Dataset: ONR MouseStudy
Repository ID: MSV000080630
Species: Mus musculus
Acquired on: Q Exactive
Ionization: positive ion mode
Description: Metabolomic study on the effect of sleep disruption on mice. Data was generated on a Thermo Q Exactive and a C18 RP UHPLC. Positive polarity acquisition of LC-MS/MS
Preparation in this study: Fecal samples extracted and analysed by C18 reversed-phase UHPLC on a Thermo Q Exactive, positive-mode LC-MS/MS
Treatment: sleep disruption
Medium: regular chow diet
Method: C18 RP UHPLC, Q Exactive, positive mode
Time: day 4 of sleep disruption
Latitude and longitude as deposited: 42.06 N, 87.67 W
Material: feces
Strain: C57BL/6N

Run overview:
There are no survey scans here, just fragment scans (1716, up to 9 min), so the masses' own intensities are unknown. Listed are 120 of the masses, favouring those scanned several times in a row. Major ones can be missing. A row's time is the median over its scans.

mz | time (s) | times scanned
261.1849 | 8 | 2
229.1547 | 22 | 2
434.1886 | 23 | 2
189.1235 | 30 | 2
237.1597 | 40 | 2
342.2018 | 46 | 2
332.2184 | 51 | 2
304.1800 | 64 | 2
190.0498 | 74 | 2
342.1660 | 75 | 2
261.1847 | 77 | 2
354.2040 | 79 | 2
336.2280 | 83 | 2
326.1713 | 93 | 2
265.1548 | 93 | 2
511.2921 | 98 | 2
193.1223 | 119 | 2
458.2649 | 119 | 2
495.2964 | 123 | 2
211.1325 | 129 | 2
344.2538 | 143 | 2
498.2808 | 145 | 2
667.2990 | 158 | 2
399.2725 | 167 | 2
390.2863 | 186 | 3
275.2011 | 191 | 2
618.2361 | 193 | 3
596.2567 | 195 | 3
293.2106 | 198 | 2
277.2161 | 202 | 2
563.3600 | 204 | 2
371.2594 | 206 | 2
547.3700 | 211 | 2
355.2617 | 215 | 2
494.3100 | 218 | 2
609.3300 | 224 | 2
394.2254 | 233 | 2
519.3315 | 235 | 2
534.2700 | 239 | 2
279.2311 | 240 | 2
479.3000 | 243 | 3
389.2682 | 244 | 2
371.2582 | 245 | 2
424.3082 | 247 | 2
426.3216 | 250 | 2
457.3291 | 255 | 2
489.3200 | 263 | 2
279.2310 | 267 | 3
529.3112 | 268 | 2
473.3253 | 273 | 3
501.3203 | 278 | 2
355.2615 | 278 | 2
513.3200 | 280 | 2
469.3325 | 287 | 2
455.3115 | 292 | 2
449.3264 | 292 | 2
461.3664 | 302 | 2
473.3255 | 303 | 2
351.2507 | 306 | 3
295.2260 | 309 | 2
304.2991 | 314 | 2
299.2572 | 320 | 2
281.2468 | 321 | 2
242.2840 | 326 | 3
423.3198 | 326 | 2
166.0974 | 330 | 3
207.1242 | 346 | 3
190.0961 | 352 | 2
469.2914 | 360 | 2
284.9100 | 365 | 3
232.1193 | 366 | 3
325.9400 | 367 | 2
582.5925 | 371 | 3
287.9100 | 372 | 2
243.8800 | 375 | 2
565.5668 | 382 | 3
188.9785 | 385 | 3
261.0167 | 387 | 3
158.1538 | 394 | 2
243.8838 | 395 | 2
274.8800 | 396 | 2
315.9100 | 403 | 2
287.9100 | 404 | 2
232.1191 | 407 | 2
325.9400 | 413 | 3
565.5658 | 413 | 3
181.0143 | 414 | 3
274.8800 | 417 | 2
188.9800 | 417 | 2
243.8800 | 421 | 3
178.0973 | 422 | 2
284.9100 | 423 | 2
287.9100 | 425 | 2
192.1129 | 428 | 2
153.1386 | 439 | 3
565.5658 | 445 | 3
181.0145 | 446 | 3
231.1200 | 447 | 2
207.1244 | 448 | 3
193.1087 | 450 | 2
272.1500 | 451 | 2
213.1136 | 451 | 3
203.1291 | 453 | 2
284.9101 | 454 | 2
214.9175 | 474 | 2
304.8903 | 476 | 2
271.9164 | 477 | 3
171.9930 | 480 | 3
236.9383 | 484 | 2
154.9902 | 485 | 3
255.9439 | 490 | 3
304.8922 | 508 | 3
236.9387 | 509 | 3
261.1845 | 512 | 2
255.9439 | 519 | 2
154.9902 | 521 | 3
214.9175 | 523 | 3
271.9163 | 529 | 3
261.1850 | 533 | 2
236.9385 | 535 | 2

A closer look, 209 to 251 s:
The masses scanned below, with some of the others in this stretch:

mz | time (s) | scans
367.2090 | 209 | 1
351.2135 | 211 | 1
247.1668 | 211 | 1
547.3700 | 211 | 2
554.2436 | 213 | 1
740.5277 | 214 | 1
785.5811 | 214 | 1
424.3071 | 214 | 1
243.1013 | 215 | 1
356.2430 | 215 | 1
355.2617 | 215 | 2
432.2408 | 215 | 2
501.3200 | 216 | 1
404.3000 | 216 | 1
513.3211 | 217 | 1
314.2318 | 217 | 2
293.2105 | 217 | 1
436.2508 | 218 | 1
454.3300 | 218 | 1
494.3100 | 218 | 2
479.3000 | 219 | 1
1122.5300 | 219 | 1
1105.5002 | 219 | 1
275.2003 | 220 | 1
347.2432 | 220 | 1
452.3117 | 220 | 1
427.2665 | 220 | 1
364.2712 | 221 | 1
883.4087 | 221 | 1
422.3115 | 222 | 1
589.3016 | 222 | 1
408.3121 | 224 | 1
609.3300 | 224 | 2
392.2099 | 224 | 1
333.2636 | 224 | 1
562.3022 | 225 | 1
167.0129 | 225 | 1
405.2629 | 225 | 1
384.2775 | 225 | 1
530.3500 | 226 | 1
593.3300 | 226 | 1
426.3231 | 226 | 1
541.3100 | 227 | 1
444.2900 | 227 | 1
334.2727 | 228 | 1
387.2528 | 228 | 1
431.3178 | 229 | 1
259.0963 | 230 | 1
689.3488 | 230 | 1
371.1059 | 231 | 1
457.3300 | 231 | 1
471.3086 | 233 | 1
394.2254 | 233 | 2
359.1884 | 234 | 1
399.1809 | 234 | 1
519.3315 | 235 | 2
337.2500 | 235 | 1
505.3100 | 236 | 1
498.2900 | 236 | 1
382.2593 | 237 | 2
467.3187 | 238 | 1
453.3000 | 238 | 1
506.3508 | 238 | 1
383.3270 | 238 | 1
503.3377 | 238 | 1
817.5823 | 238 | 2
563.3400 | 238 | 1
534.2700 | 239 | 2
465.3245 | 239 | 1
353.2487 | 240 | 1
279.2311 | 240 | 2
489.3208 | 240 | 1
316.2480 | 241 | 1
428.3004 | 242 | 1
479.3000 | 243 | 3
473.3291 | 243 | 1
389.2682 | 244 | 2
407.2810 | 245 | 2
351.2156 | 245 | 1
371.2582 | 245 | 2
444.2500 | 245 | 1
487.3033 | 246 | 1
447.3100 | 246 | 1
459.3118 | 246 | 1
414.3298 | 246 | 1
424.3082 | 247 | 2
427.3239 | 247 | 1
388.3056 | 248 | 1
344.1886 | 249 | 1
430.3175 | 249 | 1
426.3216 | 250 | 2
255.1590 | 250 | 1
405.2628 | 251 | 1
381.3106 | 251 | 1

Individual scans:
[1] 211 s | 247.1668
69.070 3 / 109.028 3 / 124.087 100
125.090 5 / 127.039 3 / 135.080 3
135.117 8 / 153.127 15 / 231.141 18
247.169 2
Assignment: Ion formula probably C12H19N6+. A better scan would help confirm this.
Peak formulas, by exact mass: 124.087 C6H10N3+ | 247.169 precursor

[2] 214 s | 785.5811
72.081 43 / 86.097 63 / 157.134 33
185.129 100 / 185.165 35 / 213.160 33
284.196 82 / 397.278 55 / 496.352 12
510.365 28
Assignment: Low-mass fragments fit 86.097 C5H12N+, 72.081 C4H10N+. Commonly read as 86.097 (leucine or isoleucine immonium), though other structures fit. Formula: undetermined. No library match.

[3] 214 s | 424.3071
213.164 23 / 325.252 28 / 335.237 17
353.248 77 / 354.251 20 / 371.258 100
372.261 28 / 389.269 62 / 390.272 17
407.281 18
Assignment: Composition C24H42NO5+; not identified further. Likely class: Steroids and steroid derivatives. May be an in-source fragment.
Peak formulas, by exact mass: 213.164 C16H21+ | 325.252 C23H33O+ | 335.237 C24H31O+ | 353.248 C24H33O2+ | 371.258 C24H35O3+ | 389.269 C24H37O4+ | 407.281 C24H39O5+

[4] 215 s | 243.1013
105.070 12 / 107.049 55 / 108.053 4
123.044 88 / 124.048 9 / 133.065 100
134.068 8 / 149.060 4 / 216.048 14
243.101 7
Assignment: C15H14O3, seen as [M+H]+. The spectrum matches Equol, Oc1ccc(C2COc3cc(O)ccc3C2)cc1 (MSI level 2).
Peak formulas, by exact mass: 105.070 C8H9+ | 107.049 C7H7O+ hydroxybenzyl | 123.044 C7H7O2+ | 133.065 C9H9O+ | 149.060 C9H9O2+ from *C1COc2cc(O)ccc2C1 | 243.101 precursor

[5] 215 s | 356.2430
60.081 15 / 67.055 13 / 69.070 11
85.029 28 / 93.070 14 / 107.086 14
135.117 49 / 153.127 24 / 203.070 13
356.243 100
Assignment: [M+H]+ of CAR 12:2;O, C19H33NO5 (rule-based lipid annotation). Only the carbons, unsaturation and extra oxygens of the chain are known.
Peak formulas, by exact mass: 60.081 C3H10N+ | 67.055 C5H7+ | 69.070 C5H9+ | 85.029 C4H5O2+ | 93.070 C7H9+ | 107.086 C8H11+ | 135.117 C10H15+ | 153.127 C10H17O+ | 356.243 precursor

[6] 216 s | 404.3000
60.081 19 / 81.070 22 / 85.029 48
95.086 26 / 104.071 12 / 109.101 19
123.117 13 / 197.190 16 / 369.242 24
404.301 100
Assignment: [M+H]+ of CAR 14:0;O2, C21H41NO6 (rule-based lipid annotation).
Peak formulas, by exact mass: 60.081 C3H10N+ | 81.070 C6H9+ | 85.029 C4H5O2+ | 95.086 C7H11+ | 104.071 C4H10NO2+ | 109.101 C8H13+ | 123.117 C9H15+ | 197.190 C13H25O+ | 404.301 precursor

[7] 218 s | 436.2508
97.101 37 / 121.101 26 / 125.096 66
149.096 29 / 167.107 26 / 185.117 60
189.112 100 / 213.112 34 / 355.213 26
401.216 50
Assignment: Likely formula C20H34O9 ([M+NH4]+, ion C20H38NO9+).
Peak formulas, by exact mass: 97.101 C7H13+ | 121.101 C9H13+ | 125.096 C8H13O+ | 149.096 C10H13O+ | 167.107 C10H15O2+ | 185.117 C10H17O3+ | 189.112 C9H17O4+ | 213.112 C11H17O4+ | 355.213 C19H31O6+ | 401.216 C20H33O8+

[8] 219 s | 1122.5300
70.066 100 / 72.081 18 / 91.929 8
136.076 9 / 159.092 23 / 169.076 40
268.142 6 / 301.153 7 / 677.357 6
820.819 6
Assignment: Low-mass fragments fit 72.081 C4H10N+, 70.066 C4H8N+. Commonly read as 70.066 (proline immonium), though other structures fit. Formula: undetermined. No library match.

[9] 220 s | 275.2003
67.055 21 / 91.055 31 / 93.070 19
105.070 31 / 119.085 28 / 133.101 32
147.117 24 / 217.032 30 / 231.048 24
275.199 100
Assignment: Composition C18H27O2+; not identified further. Likely class: Fatty Acyls.
Peak formulas, by exact mass: 67.055 C5H7+ | 91.055 C7H7+ | 93.070 C7H9+ | 105.070 C8H9+ | 119.085 C9H11+ | 133.101 C10H13+ | 147.117 C11H15+ | 275.199 precursor

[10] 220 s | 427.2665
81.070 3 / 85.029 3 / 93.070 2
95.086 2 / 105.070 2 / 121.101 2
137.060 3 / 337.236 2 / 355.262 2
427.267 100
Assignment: Low-mass fragments fit 121.101 C9H13+, 105.070 C8H9+, 95.086 C7H11+, 93.070 C7H9+, 85.029 C4H5O2+, 81.070 C6H9+. Formula: undetermined. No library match.

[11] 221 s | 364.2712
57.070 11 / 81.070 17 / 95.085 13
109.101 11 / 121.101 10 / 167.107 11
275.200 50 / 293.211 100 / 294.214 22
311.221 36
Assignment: Likely formula C18H34O6 ([M+NH4]+, ion C18H38NO6+).
Ranked candidates for C18H34O6 [M+NH4]+: Phloionic acid, O=C(O)CCCCCCCC(O)C(O)CCCCCCCC(=O)O: 46% | something else: 54%
Peak formulas, by exact mass: 57.070 C4H9+ | 81.070 C6H9+ | 95.085 C7H11+ | 109.101 C8H13+ | 121.101 C9H13+ | 167.107 C10H15O2+ | 275.200 C18H27O2+ | 293.211 C18H29O3+ | 311.221 C18H31O4+

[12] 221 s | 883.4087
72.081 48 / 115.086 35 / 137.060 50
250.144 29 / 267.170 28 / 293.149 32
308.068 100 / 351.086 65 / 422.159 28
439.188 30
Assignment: Low-mass fragments fit 115.086 C5H11N2O+, 72.081 C4H10N+. Formula: undetermined. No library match.

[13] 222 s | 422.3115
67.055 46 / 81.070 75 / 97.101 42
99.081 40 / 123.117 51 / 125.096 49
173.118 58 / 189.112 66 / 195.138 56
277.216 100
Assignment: Probably MG 18:1;O3, C21H40O7, as [M+NH4]+.
Peak formulas, by exact mass: 67.055 C5H7+ | 81.070 C6H9+ | 97.101 C7H13+ | 99.081 C6H11O+ | 123.117 C9H15+ | 125.096 C8H13O+ | 173.118 C9H17O3+ | 189.112 C9H17O4+ | 195.138 C12H19O2+ | 277.216 C18H29O2+

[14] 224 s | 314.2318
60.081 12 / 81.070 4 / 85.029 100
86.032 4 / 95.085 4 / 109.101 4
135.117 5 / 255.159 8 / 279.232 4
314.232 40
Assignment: Level 3: CAR 10:1 | C17H31NO4 | [M+H]+.
Peak formulas, by exact mass: 60.081 C3H10N+ | 85.029 C4H5O2+ | 95.085 C7H11+ | 135.117 C10H15+ | 255.159 C14H23O4+ | 314.232 precursor

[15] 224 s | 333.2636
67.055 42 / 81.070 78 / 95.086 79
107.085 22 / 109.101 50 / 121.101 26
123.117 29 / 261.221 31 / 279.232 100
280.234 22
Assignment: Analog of 13,14-dihydro Prostaglandin F1-alpha (CCCCCC(O)CCC1C(O)CC(O)C1CCCCCCC(=O)O); mass difference -26.0157, -C2H2. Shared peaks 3, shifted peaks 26. Formula C18H36O5, [M+H]+. Most simply C2H2 fewer, position undetermined. Treat the relationship as a lead only.
Peak formulas, by exact mass: 67.055 C5H7+ | 81.070 C6H9+ | 95.086 C7H11+ | 107.085 C8H11+ | 109.101 C8H13+ | 121.101 C9H13+ | 123.117 C9H15+ | 261.221 C18H29O+ | 279.232 C18H31O2+

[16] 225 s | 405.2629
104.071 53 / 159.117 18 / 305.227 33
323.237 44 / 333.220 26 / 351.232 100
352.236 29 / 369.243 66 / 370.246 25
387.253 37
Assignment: Likely formula C24H36O5 ([M+H]+, ion C24H37O5+).
Ranked candidates for C24H36O5 [M+H]+: 3alpha,11-Dihydroxy-12-oxo-5beta-chol-9(11)-en-24-oic Acid, CC(CCC(=O)O)C1CCC2C3CCC4CC(O)CCC4(C)C3=C(O)C(=O)C12C: 18% | 7beta-hydroxy-3,12-dioxo-5beta-cholan-24-oate, CC(CCC(=O)O)C1CCC2C3C(O)CC4CC(=O)CCC4(C)C3CC(=O)C12C: 12% | something else: 70%
Peak formulas, by exact mass: 159.117 C12H15+ | 305.227 C23H29+ | 323.237 C23H31O+ | 333.220 C24H29O+ | 351.232 C24H31O2+ | 369.243 C24H33O3+ | 387.253 C24H35O4+

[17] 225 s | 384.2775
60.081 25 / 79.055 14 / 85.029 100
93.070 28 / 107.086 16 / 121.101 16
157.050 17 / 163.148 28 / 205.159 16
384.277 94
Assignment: Low-mass fragments fit 163.148 C12H19+, 121.101 C9H13+, 107.086 C8H11+, 93.070 C7H9+, 85.029 C4H5O2+, 79.055 C6H7+, 60.081 C3H10N+. Commonly read as 85.029 (the acylcarnitine marker), though other structures fit. Formula: undetermined. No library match.

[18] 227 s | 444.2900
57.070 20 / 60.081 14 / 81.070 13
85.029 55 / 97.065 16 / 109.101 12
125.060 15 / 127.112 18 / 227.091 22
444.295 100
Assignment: Ion formula probably C21H43NNaO7+. Another ion of the same compound would help confirm this.
Peak formulas, by exact mass: 57.070 C4H9+ | 60.081 C3H10N+ | 81.070 C6H9+ | 85.029 C4H5O2+ | 97.065 C6H9O+ | 109.101 C8H13+ | 125.060 C7H9O2+ | 127.112 C8H15O+ | 227.091 C11H15O5+ | 444.295 precursor

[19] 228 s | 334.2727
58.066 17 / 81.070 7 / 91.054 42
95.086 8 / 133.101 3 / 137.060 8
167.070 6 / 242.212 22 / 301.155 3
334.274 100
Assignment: Likely formula C21H36NO2 ([M]+, ion C21H36NO2+). Likely class: Benzene and substituted derivatives.
Ranked candidates for C21H36NO2 [M]+: C[N+](C)(CCCCCCCCCCCC(=O)O)Cc1ccccc1 (in silico): 22% | something else: 78%
Peak formulas, by exact mass: 58.066 C3H8N+ | 81.070 C6H9+ | 91.054 C7H7+ | 95.086 C7H11+ | 133.101 C10H13+ | 137.060 C8H9O2+ | 242.212 C14H28NO2+ | 334.274 precursor

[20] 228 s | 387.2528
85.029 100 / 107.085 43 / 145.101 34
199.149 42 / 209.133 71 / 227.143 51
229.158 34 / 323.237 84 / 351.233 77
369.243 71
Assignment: Elutes with scan 16, and together they fit one molecule, C24H36O5, as [M+H]+ there and [M+H-H2O]+ here. That would make the ion C24H35O4+.
Peak formulas, by exact mass: 85.029 C4H5O2+ | 107.085 C8H11+ | 145.101 C11H13+ | 199.149 C15H19+ | 209.133 C16H17+ | 227.143 C16H19O+ | 229.158 C16H21O+ | 323.237 C23H31O+ | 351.233 C24H31O2+ | 369.243 C24H33O3+

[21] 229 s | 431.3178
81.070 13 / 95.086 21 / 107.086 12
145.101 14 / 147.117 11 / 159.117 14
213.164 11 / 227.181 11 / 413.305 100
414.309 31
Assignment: CC(CCCC(CO)C(=O)O)C1CCC2C3C(O)CC4CC(O)CCC4(C)C3CC(O)C12C or a close isomer (C27H46O6, [M+H-2H2O]+). Likely class: Steroids and steroid derivatives.
Ranked candidates for C27H46O6 [M+H-2H2O]+: CC(CCCC(CO)C(=O)O)C1CCC2C3C(O)CC4CC(O)CCC4(C)C3CC(O)C12C: 32% | CC(CCC(O)C(C)C(=O)O)C1CCC2C3C(O)CC4CC(O)CCC4(C)C3CC(O)C12C: 7% | CC(CC(O)CC(C)C1CCC2C3C(O)CC4CC(O)CCC4(C)C3CC(O)C12C)C(=O)O: 4% | something else: 57%
Peak formulas, by exact mass: 81.070 C6H9+ | 95.086 C7H11+ | 107.086 C8H11+ | 145.101 C11H13+ | 147.117 C11H15+ | 159.117 C12H15+ | 213.164 C16H21+ | 227.181 C17H23+ | 413.305 C27H41O3+

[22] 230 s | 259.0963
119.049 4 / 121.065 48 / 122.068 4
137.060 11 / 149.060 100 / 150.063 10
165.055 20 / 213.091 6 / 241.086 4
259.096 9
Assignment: Best structure, with high confidence: O-Desmethylangolensin, CC(C(=O)c1ccc(O)cc1O)c1ccc(O)cc1 (C15H14O4, [M+H]+).
Ranked candidates for C15H14O4 [M+H]+: O-Desmethylangolensin, CC(C(=O)c1ccc(O)cc1O)c1ccc(O)cc1: 97% | something else: 3%
Peak formulas, by exact mass: 119.049 C8H7O+ | 121.065 C8H9O+ from *C(C)c1ccc(O)cc1 | 137.060 C8H9O2+ | 149.060 C9H9O2+ from *C(=O)C(C)c1ccc(O)cc1 | 165.055 C9H9O3+ from *C(C)C(=O)c1ccc(O)cc1O | 213.091 C14H13O2+ | 259.096 precursor

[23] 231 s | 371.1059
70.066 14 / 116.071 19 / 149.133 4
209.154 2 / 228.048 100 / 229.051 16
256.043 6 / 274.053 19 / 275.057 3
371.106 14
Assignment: Composition C19H19N2O4S+; not identified further.
Peak formulas, by exact mass: 70.066 C4H8N+ | 116.071 C5H10NO2+ | 228.048 C13H10NOS+ | 256.043 C14H10NO2S+ | 274.053 C14H12NO3S+ | 371.106 precursor

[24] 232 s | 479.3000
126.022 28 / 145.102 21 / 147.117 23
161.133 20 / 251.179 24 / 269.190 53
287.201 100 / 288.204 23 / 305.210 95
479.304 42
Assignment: Likely formula C27H42O7 ([M+H]+, ion C27H43O7+).
Peak formulas, by exact mass: 145.102 C11H13+ | 147.117 C11H15+ | 161.133 C12H17+ | 251.179 C19H23+ | 269.190 C19H25O+ | 287.201 C19H27O2+ | 305.210 C19H29O3+ | 479.304 precursor

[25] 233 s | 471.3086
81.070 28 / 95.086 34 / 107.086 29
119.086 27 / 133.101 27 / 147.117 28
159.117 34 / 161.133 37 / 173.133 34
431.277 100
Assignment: Ion formula probably C29H43O5+.
Peak formulas, by exact mass: 81.070 C6H9+ | 95.086 C7H11+ | 107.086 C8H11+ | 119.086 C9H11+ | 133.101 C10H13+ | 147.117 C11H15+ | 159.117 C12H15+ | 161.133 C12H17+ | 173.133 C13H17+ | 431.277 C26H39O5+

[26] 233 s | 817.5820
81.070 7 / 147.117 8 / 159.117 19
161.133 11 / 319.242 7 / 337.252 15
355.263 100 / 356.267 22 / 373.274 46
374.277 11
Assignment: Composition C48H81O10+; not identified further.
Peak formulas, by exact mass: 81.070 C6H9+ | 147.117 C11H15+ | 159.117 C12H15+ | 161.133 C12H17+ | 319.242 C24H31+ | 337.252 C24H33O+ | 355.263 C24H35O2+ | 373.274 C24H37O3+

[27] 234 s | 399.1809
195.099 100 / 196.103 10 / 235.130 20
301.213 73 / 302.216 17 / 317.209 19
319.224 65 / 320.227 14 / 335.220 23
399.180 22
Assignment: Likely formula C18H32O6S ([M+Na]+, ion C18H32NaO6S+).
Peak formulas, by exact mass: 195.099 C9H16NaO3+ | 235.130 C12H20NaO3+ | 301.213 C18H30NaO2+ | 317.209 C18H30NaO3+ | 319.224 C18H32NaO3+ | 335.220 C18H32NaO4+ | 399.180 precursor

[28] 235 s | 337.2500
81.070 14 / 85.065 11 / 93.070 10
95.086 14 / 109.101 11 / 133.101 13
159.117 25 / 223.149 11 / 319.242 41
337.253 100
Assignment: Ion formula probably C24H33O+. A better scan would help confirm this.
Peak formulas, by exact mass: 81.070 C6H9+ | 85.065 C5H9O+ | 93.070 C7H9+ | 95.086 C7H11+ | 109.101 C8H13+ | 133.101 C10H13+ | 159.117 C12H15+ | 223.149 C17H19+ | 319.242 C24H31+ | 337.253 precursor

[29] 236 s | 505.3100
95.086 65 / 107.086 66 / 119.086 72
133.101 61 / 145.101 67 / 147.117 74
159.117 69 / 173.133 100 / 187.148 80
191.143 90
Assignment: Low-mass fragments fit 173.133 C13H17+, 159.117 C12H15+, 147.117 C11H15+, 145.101 C11H13+, 133.101 C10H13+, 119.086 C9H11+, 107.086 C8H11+, 95.086 C7H11+. Ranked ion formulas (unconfirmed): C28H45N2O4S+, score 0.18. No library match. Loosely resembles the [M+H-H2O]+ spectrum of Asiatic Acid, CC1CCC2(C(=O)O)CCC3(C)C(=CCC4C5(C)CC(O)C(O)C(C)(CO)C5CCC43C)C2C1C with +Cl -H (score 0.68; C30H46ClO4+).

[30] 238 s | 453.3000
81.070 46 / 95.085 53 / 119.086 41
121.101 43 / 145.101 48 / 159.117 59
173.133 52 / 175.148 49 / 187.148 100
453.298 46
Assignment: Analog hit: a known compound | COC(=O)C1(C)CCC2(C)CCC3(C)C(=CC(=O)C4C5(C)CCC(=O)C(C)(C)C5CCC43C)C2C1 | [M+H]+ | delta -30.0470 | -C2H6. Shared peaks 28, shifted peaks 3. That gives C29H40O4 ([M+H]+). The scaffold is a hypothesis.
Peak formulas, by exact mass: 81.070 C6H9+ | 95.085 C7H11+ | 119.086 C9H11+ | 121.101 C9H13+ | 145.101 C11H13+ | 159.117 C12H15+ | 173.133 C13H17+ | 175.148 C13H19+ | 187.148 C14H19+ | 453.298 precursor

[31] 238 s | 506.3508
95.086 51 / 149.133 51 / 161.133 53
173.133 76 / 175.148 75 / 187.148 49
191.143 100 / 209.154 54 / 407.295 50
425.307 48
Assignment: Low-mass fragments fit 173.133 C13H17+, 161.133 C12H17+, 149.133 C11H17+, 95.086 C7H11+. Ranked ion formulas (unconfirmed): C29H48NO6+, score 0.27. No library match.

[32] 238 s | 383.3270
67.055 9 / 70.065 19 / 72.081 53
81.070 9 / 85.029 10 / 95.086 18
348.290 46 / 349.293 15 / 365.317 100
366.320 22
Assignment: Likely formula C22H42N2O3 ([M+H]+, ion C22H43N2O3+).
Peak formulas, by exact mass: 67.055 C5H7+ | 70.065 C4H8N+ | 72.081 C4H10N+ | 81.070 C6H9+ | 85.029 C4H5O2+ | 95.086 C7H11+ | 348.290 C22H38NO2+ | 365.317 C22H41N2O2+

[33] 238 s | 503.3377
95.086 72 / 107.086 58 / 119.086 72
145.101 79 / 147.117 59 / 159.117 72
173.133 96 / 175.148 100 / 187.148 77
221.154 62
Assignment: Tentative: ilexgeninA (C30H46O6, [M+H]+), CC1CCC2(C(=O)O)CCC3(C)C(=CCC4C5(C)CCC(O)C(C)(C(=O)O)C5CCC43C)C2C1(C)O, or a close isomer.
Peak formulas, by exact mass: 95.086 C7H11+ | 107.086 C8H11+ | 119.086 C9H11+ | 145.101 C11H13+ | 147.117 C11H15+ | 159.117 C12H15+ | 173.133 C13H17+ | 175.148 C13H19+ | 187.148 C14H19+ | 221.154 C14H21O2+

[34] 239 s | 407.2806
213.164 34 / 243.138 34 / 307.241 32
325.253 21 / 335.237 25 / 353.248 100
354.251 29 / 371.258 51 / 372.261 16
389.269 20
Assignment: Neutral formula C24H38O5 ([M+H]+); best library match 3-alpha-7-beta-12-keto, SMILES C1CC(C(C)CCC(=O)O)C2(C)C(=O)CC3C(C(O)CC4CC(O)CCC43C)C12.
Peak formulas, by exact mass: 213.164 C16H21+ | 307.241 C23H31+ | 325.253 C23H33O+ | 335.237 C24H31O+ | 353.248 C24H33O2+ | 371.258 C24H35O3+ | 389.269 C24H37O4+

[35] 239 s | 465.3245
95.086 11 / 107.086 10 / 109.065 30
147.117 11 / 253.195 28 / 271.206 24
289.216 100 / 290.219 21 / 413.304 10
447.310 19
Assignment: Likely formula C27H44O6 ([M+H]+, ion C27H45O6+).
Peak formulas, by exact mass: 95.086 C7H11+ | 107.086 C8H11+ | 109.065 C7H9O+ | 147.117 C11H15+ | 253.195 C19H25+ | 271.206 C19H27O+ | 289.216 C19H29O2+ | 447.310 C27H43O5+

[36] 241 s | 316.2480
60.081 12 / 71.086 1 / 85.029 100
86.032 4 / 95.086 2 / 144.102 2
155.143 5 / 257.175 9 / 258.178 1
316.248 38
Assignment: C17H33NO4, seen as [M+H]+: CAR 10:0.
Peak formulas, by exact mass: 60.081 C3H10N+ | 71.086 C5H11+ | 85.029 C4H5O2+ | 95.086 C7H11+ | 144.102 C7H14NO2+ | 155.143 C10H19O+ | 257.175 C14H25O4+ | 316.248 precursor

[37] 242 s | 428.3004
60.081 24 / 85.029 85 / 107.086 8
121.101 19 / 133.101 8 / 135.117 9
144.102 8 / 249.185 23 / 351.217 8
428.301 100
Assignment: [M+H]+ of CAR 16:2;O2, C23H41NO6 (rule-based lipid annotation).
Peak formulas, by exact mass: 60.081 C3H10N+ | 85.029 C4H5O2+ | 107.086 C8H11+ | 121.101 C9H13+ | 133.101 C10H13+ | 135.117 C10H15+ | 144.102 C7H14NO2+ | 249.185 C16H25O2+ | 351.217 C20H31O5+ | 428.301 precursor

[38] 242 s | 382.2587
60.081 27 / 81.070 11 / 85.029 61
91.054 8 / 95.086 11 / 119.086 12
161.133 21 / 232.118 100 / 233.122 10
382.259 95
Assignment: Fragments are those of a acylcarnitine. Mass fits CAR 14:3;O, C21H35NO5, as [M+H]+. Only the carbons, unsaturation and extra oxygens of the chain are known.
Peak formulas, by exact mass: 60.081 C3H10N+ | 81.070 C6H9+ | 85.029 C4H5O2+ | 91.054 C7H7+ | 95.086 C7H11+ | 119.086 C9H11+ | 161.133 C12H17+ | 232.118 C10H18NO5+ | 382.259 precursor

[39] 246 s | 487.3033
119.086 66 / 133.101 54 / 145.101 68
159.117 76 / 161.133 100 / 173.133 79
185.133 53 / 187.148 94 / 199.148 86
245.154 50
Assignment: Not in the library, but it fragments like ilexgeninA (CC1CCC2(C(=O)O)CCC3(C)C(=CCC4C5(C)CCC(O)C(C)(C(=O)O)C5CCC43C)C2C1(C)O) offset by -16.0313 = -CH4. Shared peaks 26, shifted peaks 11. Likely C29H42O6, observed as [M+H]+. The scaffold is a hypothesis.
Peak formulas, by exact mass: 119.086 C9H11+ | 133.101 C10H13+ | 145.101 C11H13+ | 159.117 C12H15+ | 161.133 C12H17+ | 173.133 C13H17+ | 185.133 C14H17+ | 187.148 C14H19+ | 199.148 C15H19+

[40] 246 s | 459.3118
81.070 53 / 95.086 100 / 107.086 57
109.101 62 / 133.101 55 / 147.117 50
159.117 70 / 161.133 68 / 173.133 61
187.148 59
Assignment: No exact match. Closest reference: 3-O-Acetyl-16alpha-hydroxytrametenolic acid, CC(=O)OC1CCC2(C)C3=C(CCC2C1(C)C)C1(C)CC(O)C(C(CCC=C(C)C)C(=O)O)C1(C)CC3 ([M+H]+ 515.3731), shifted by -56.0626 (-C4H8). (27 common, 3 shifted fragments) Formula C28H42O5, [M+H]+. The formula is firmer than the structure.
Peak formulas, by exact mass: 81.070 C6H9+ | 95.086 C7H11+ | 107.086 C8H11+ | 109.101 C8H13+ | 133.101 C10H13+ | 147.117 C11H15+ | 159.117 C12H15+ | 161.133 C12H17+ | 173.133 C13H17+ | 187.148 C14H19+

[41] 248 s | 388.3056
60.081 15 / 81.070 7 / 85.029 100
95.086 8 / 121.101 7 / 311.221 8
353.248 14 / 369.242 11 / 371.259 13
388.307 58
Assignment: Lipid: CAR 14:0;O (C21H41NO5, [M+H]+). The places of the oxygens and of any double bond are not determined.
Peak formulas, by exact mass: 60.081 C3H10N+ | 81.070 C6H9+ | 85.029 C4H5O2+ | 95.086 C7H11+ | 121.101 C9H13+ | 311.221 C18H31O4+ | 388.307 precursor

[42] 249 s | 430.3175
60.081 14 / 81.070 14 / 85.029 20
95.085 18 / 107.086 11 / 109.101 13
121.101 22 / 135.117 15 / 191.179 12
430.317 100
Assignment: CAR 16:1;O2, C23H43NO6, [M+H]+; acylcarnitine by its class-specific fragments.
Peak formulas, by exact mass: 60.081 C3H10N+ | 81.070 C6H9+ | 85.029 C4H5O2+ | 95.085 C7H11+ | 107.086 C8H11+ | 109.101 C8H13+ | 121.101 C9H13+ | 135.117 C10H15+ | 191.179 C14H23+ | 430.317 precursor

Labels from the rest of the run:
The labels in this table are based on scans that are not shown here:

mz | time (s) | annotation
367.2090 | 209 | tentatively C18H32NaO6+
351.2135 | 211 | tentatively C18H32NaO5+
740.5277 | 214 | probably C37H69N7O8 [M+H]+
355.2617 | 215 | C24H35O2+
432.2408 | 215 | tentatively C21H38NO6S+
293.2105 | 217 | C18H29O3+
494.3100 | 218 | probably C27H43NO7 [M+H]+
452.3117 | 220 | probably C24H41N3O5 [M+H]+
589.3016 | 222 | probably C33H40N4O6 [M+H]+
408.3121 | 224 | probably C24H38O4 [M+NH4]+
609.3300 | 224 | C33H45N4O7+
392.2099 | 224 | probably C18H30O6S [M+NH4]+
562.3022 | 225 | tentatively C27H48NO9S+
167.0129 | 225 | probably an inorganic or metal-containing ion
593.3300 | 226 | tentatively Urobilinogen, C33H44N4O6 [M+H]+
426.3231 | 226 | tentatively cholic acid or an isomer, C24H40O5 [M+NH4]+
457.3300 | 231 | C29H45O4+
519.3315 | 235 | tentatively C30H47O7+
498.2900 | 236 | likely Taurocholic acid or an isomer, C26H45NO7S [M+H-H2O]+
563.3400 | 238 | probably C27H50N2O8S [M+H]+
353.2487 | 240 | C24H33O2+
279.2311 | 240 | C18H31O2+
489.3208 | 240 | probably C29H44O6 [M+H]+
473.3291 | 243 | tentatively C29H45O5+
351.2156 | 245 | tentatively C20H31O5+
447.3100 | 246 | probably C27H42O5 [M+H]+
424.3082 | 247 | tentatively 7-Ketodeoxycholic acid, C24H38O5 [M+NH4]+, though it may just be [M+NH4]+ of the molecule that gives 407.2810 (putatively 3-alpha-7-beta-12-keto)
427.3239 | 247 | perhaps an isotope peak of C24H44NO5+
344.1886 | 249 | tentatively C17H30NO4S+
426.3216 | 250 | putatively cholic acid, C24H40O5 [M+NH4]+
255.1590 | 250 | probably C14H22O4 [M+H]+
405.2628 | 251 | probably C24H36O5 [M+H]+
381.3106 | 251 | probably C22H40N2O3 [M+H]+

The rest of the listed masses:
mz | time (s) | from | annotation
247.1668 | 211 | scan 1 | tentatively C12H19N6+
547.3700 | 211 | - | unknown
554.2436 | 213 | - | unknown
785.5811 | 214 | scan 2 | unknown
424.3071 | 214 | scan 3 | C24H42NO5+
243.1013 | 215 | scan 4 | putatively Equol, C15H14O3 [M+H]+
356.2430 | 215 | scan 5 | CAR 12:2;O, C19H33NO5 [M+H]+
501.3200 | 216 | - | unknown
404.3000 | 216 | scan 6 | CAR 14:0;O2, C21H41NO6 [M+H]+
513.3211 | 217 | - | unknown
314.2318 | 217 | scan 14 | CAR 10:1, C17H31NO4 [M+H]+
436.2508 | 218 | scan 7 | probably C20H34O9 [M+NH4]+
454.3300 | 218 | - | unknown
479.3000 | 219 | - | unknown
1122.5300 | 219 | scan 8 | unknown
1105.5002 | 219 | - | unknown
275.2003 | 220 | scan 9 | C18H27O2+
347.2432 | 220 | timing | probably [M+H]+ of the molecule that gives 364.2712 (C18H34O6)
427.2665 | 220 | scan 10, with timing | probably [M+Na]+ of the molecule that gives 422.3115 (likely MG 18:1;O3)
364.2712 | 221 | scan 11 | probably C18H34O6 [M+NH4]+
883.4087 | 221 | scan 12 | unknown
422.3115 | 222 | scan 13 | likely MG 18:1;O3, C21H40O7 [M+NH4]+
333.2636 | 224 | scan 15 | probably C18H36O5 [M+H]+
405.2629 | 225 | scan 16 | probably C24H36O5 [M+H]+
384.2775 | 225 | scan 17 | unknown
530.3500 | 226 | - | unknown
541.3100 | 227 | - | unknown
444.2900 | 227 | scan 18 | tentatively C21H43NNaO7+
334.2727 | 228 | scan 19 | probably C21H36NO2 [M]+
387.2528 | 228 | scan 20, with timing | probably [M+H-H2O]+ of the molecule that gives 405.2629 (C24H36O5)
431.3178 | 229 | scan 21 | CC(CCCC(CO)C(=O)O)C1CCC2C3C(O)CC4CC(O)CCC4(C)C3CC(O)C12C or an isomer, C27H46O6 [M+H-2H2O]+
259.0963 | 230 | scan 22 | O-Desmethylangolensin, C15H14O4 [M+H]+
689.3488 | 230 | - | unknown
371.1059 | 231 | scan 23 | C19H19N2O4S+
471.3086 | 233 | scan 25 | tentatively C29H43O5+
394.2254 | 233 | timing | probably [M+NH4]+ of the molecule that gives 399.1809 (C18H32O6S)
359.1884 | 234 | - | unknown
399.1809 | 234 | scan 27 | probably C18H32O6S [M+Na]+
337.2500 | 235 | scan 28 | tentatively C24H33O+
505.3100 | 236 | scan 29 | unknown
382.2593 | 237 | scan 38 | CAR 14:3;O, C21H35NO5 [M+H]+
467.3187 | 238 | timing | probably [M+H-2H2O]+ of the molecule that gives 503.3377 (tentatively ilexgeninA or an isomer)
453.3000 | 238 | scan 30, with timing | probably [M+H-2H2O]+ of the molecule that gives 489.3208 (C29H44O6)
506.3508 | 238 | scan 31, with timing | probably [M+NH4]+ of the molecule that gives 489.3208 (C29H44O6)
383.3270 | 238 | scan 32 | probably C22H42N2O3 [M+H]+
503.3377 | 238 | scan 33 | tentatively ilexgeninA or an isomer, C30H46O6 [M+H]+
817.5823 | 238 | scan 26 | C48H81O10+
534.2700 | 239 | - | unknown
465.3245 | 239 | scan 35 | probably C27H44O6 [M+H]+
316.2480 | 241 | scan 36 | putatively CAR 10:0, C17H33NO4 [M+H]+
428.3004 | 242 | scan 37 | CAR 16:2;O2, C23H41NO6 [M+H]+
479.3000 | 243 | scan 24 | probably C27H42O7 [M+H]+
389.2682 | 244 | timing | probably [M+H-H2O]+ of the molecule that gives 407.2810 (putatively 3-alpha-7-beta-12-keto)
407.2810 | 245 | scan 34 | putatively 3-alpha-7-beta-12-keto, C24H38O5 [M+H]+
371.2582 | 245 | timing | probably [M+H-2H2O]+ of the molecule that gives 407.2810 (putatively 3-alpha-7-beta-12-keto)
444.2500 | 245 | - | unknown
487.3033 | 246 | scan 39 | probably C29H42O6 [M+H]+
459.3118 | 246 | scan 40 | probably C28H42O5 [M+H]+
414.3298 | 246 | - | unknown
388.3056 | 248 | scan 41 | CAR 14:0;O, C21H41NO5 [M+H]+
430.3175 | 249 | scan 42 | CAR 16:1;O2, C23H43NO6 [M+H]+

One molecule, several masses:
- At 221 s, 2 masses probably come from one molecule, C18H34O6: 364.2712 [M+NH4]+ and 347.2432 [M+H]+.
- At 222 s, 2 masses probably come from one molecule, likely MG 18:1;O3 (C21H40O7): 422.3115 [M+NH4]+ and 427.2665 [M+Na]+.
- At 225 s, 2 masses probably come from one molecule, C24H36O5: 405.2629 [M+H]+ and 387.2528 [M+H-H2O]+.
- At 234 s, 2 masses probably come from one molecule, C18H32O6S: 399.1809 [M+Na]+ and 394.2254 [M+NH4]+.
- At 238 s, 2 masses probably come from one molecule, tentatively ilexgeninA or an isomer (C30H46O6): 503.3377 [M+H]+ and 467.3187 [M+H-2H2O]+.
- At 240 s, 3 masses probably come from one molecule, C29H44O6: 489.3208 [M+H]+, 506.3508 [M+NH4]+ and 453.3000 [M+H-2H2O]+.
- At 245 s, 3 masses probably come from one molecule, putatively 3-alpha-7-beta-12-keto (C24H38O5): 407.2810 [M+H]+, 389.2682 [M+H-H2O]+ and 371.2582 [M+H-2H2O]+.